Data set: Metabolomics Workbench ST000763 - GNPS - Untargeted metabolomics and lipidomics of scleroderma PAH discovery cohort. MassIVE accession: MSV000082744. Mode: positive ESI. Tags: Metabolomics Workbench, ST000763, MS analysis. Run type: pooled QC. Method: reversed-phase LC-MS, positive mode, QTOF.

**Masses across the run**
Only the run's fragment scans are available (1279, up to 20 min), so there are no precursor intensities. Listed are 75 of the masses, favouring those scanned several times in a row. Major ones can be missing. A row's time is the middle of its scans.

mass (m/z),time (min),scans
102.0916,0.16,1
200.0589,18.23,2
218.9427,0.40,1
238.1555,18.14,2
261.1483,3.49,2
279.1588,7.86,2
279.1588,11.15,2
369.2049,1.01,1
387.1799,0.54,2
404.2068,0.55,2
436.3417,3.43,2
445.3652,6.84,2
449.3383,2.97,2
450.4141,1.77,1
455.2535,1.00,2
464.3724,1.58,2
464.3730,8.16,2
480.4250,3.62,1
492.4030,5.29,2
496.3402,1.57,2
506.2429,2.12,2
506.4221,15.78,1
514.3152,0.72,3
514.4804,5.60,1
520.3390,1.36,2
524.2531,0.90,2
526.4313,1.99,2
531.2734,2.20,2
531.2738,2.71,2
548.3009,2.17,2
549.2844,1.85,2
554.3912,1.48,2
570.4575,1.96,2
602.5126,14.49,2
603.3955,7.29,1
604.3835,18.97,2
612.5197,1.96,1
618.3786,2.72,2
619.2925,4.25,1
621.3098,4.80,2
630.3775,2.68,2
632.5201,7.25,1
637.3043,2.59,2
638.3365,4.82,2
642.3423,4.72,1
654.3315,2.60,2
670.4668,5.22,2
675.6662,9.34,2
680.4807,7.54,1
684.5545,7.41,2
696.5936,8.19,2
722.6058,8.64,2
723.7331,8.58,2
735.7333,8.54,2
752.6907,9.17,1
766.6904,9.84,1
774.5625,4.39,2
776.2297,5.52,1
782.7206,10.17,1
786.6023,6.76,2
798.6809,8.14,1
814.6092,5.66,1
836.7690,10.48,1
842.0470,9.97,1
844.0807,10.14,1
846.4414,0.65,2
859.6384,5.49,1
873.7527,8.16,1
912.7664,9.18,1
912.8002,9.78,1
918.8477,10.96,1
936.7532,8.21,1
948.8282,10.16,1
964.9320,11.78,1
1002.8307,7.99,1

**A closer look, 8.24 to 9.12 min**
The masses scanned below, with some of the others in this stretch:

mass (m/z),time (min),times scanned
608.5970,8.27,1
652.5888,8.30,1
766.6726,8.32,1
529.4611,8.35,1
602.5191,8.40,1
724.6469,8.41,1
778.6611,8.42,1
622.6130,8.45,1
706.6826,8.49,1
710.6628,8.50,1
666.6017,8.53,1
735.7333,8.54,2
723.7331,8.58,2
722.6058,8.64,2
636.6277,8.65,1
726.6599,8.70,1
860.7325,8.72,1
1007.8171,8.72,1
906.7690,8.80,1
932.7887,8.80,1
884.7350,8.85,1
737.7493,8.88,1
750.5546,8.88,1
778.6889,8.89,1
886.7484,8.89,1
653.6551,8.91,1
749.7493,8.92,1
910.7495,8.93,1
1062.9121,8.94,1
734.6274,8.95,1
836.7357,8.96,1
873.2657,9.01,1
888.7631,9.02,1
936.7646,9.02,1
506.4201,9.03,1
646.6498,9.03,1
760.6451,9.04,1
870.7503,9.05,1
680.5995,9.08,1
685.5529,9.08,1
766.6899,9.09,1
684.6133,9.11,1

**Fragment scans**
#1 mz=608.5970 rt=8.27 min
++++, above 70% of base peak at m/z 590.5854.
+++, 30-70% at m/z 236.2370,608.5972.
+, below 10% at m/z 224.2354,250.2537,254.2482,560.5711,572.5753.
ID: A weak lead: Cer 39:1;O2, C39H77NO3, [M+H]+.
Assigned peaks:
- 608.5972 = C39H78NO3+ (precursor)
- 590.5854 = C39H76NO2+ loss of H2O
- 572.5753 = C39H74NO+ loss of 2 H2O
- 254.2482 = C16H32NO+
- 236.2370 = C16H30N+

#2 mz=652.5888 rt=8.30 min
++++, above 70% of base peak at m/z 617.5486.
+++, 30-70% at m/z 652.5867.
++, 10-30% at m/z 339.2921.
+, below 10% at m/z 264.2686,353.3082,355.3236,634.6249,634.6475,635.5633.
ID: Ion C40H78NO5+, likely [M+NH4]+ of C40H74O5; structure open. Likely class: Glycerolipids.
Assigned peaks:
- 652.5867 = C40H78NO5+ (precursor)
- 635.5633 = C40H75O5+ loss of NH3
- 617.5486 = C40H73O4+ loss of H2O + NH3
- 339.2921 = C21H39O3+

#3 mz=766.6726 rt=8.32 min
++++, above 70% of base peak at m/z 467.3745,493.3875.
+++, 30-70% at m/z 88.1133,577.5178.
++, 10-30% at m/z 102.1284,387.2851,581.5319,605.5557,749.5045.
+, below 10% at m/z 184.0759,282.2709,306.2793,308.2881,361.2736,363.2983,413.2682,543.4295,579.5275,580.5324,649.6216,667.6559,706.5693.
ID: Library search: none. Formula: undetermined. By mass alone: 102.1284 C6H16N+, 88.1133 C5H14N+.

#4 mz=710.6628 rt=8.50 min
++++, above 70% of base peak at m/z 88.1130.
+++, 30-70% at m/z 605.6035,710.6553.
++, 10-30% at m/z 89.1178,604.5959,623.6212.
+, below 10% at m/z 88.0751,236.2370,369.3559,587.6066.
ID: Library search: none. Formula: undetermined. By mass alone: 88.1130 C5H14N+, 88.0751 C4H10NO+.

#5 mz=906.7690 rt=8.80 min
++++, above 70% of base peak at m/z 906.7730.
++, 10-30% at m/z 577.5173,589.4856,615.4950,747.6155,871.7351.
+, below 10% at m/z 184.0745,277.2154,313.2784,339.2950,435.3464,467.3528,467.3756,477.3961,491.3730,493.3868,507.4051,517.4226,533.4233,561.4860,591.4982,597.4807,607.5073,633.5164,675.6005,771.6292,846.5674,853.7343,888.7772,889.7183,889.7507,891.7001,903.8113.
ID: The ion is C55H104NO8+.

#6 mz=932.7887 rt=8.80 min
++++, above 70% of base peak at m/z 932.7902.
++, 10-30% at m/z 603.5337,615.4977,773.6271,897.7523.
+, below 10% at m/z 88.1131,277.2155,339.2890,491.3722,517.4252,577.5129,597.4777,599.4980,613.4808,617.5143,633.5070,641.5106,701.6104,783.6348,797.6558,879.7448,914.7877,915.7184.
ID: Ion formula probably C57H106NO8+.
Assigned peaks:
- 932.7902 = C57H106NO8+ (precursor)
- 897.7523 = C57H101O7+ loss of H2O + NH3
- 879.7448 = C57H99O6+ loss of 2 H2O + NH3
- 773.6271 = C48H85O7+
- 615.4977 = C39H67O5+
- 603.5337 = C39H71O4+
- 491.3722 = C30H51O5+
- 277.2155 = C18H29O2+

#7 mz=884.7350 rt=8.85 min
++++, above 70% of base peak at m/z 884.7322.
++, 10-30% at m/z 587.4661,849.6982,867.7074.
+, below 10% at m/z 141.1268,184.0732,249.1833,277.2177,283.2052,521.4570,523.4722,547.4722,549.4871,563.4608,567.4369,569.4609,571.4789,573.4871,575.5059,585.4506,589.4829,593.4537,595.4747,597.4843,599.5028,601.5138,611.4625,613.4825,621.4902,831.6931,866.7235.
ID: Ion formula probably C55H98NO7+.
Assigned peaks:
- 884.7322 = C55H98NO7+ (precursor)
- 867.7074 = C55H95O7+ loss of NH3
- 866.7235 = C55H96NO6+ loss of H2O
- 849.6982 = C55H93O6+ loss of H2O + NH3
- 613.4825 = C39H65O5+
- 599.5028 = C39H67O4+
- 589.4829 = C37H65O5+
- 587.4661 = C37H63O5+
- 585.4506 = C37H61O5+
- 575.5059 = C37H67O4+
- 573.4871 = C37H65O4+
- 569.4609 = C37H61O4+
- 549.4871 = C35H65O4+
- 547.4722 = C35H63O4+
- 523.4722 = C33H63O4+
- 521.4570 = C33H61O4+
- 277.2177 = C18H29O2+

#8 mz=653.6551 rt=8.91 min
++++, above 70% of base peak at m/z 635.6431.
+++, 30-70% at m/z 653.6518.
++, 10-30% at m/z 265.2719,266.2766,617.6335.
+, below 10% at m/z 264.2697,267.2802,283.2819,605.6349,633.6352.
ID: Best formula C41H84N2O3 as [M+H]+; not identified further.
Assigned peaks:
- 653.6518 = C41H85N2O3+ (precursor)
- 635.6431 = C41H83N2O2+ loss of H2O
- 617.6335 = C41H81N2O+ loss of 2 H2O
- 264.2697 = C18H34N+

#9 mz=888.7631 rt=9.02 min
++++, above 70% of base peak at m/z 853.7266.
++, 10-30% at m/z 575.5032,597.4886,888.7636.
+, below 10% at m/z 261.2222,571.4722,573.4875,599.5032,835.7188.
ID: Ion C55H102NO7+, likely [M+NH4]+ of C55H98O7; structure open. Likely class: Glycerolipids.
Assigned peaks:
- 888.7636 = C55H102NO7+ (precursor)
- 853.7266 = C55H97O6+ loss of H2O + NH3
- 835.7188 = C55H95O5+ loss of 2 H2O + NH3
- 599.5032 = C39H67O4+
- 575.5032 = C37H67O4+
- 573.4875 = C37H65O4+

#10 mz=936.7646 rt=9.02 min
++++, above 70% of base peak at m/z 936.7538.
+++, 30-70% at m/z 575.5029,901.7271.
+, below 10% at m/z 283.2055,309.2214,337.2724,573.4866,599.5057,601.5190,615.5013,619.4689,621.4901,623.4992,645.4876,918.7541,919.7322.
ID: Ion formula probably C59H102NO7+.
Assigned peaks:
- 901.7271 = C59H97O6+ loss of H2O + NH3
- 621.4901 = C41H65O4+
- 601.5190 = C39H69O4+
- 599.5057 = C39H67O4+
- 575.5029 = C37H67O4+
- 309.2214 = C22H29O+

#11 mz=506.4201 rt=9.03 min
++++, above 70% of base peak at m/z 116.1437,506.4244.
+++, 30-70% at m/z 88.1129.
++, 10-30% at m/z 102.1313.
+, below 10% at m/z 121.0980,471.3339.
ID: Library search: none. Formula candidates: C31H56NO4+, score 0.59. Top candidate: [M+H]+ of C31H55NO4. If C31H56NO4+: fragment formulas: 116.1437 C7H18N+, 88.1129 C5H14N+.

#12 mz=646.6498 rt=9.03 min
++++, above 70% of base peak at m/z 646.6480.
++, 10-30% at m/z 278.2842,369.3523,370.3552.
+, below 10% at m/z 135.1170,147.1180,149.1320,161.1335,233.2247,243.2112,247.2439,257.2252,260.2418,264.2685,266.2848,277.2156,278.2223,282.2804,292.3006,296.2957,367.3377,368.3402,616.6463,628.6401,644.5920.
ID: Ion C43H84NO2+, likely [M+H-H2O]+ of C43H85NO3; structure open.

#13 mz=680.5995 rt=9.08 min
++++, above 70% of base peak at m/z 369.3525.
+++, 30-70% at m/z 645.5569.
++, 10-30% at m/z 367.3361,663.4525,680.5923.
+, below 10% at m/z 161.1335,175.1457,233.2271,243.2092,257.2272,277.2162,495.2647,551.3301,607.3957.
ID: Ion C45H78NO3+, likely [M+NH4]+ of C45H74O3; structure open. Likely class: Steroids and steroid derivatives.
Assigned peaks:
- 680.5923 = C45H78NO3+ (precursor)
- 369.3525 = C27H45+
- 367.3361 = C27H43+

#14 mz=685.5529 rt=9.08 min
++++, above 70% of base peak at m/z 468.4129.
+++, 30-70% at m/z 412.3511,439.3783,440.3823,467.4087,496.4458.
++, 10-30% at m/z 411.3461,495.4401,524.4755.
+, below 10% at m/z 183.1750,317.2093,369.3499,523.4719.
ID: Comes out with scan 13, and together they fit one molecule, C45H74O3, as [M+NH4]+ there and [M+Na]+ here. So this ion is probably C45H74NaO3+.

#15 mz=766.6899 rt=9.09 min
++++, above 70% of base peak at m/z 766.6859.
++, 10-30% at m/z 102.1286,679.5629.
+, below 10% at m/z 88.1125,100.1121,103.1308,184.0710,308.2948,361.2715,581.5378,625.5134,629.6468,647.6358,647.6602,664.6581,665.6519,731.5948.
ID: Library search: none. Formula: undetermined. By mass alone: 102.1286 C6H16N+, 100.1121 C6H14N+, 88.1125 C5H14N+.

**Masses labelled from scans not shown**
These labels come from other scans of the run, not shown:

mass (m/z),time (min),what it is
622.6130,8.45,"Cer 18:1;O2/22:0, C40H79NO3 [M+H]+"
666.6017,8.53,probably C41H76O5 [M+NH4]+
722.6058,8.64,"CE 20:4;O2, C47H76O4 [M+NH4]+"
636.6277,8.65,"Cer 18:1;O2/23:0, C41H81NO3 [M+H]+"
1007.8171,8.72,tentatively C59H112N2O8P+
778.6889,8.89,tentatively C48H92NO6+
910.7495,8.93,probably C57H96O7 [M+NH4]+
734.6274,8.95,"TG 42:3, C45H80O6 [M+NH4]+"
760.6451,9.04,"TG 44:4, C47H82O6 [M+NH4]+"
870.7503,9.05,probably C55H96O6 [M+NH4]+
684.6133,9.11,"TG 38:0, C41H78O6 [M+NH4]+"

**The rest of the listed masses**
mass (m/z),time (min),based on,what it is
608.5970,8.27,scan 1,"tentatively Cer 39:1;O2, C39H77NO3 [M+H]+"
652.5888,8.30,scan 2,probably C40H74O5 [M+NH4]+
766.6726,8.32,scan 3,no label
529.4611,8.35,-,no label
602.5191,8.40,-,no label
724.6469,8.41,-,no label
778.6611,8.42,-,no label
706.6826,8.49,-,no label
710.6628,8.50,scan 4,no label
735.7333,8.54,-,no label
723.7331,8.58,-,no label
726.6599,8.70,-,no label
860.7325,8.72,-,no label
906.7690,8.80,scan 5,probably C55H104NO8+
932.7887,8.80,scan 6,tentatively C57H106NO8+
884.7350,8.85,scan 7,tentatively C55H98NO7+
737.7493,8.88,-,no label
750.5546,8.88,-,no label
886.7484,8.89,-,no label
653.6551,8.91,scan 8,probably C41H84N2O3 [M+H]+
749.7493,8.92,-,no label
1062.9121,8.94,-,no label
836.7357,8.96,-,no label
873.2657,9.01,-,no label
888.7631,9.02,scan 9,probably C55H98O7 [M+NH4]+
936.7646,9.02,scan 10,tentatively C59H102NO7+
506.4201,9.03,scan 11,no label
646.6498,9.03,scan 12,probably C43H85NO3 [M+H-H2O]+
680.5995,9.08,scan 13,probably C45H74O3 [M+NH4]+
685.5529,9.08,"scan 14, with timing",probably [M+Na]+ of the molecule that gives 680.5995 (C45H74O3)
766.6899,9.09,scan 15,no label

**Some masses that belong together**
- At 9.08 min, 2 masses probably come from one molecule, C45H74O3: 680.5995 [M+NH4]+ and 685.5529 [M+Na]+.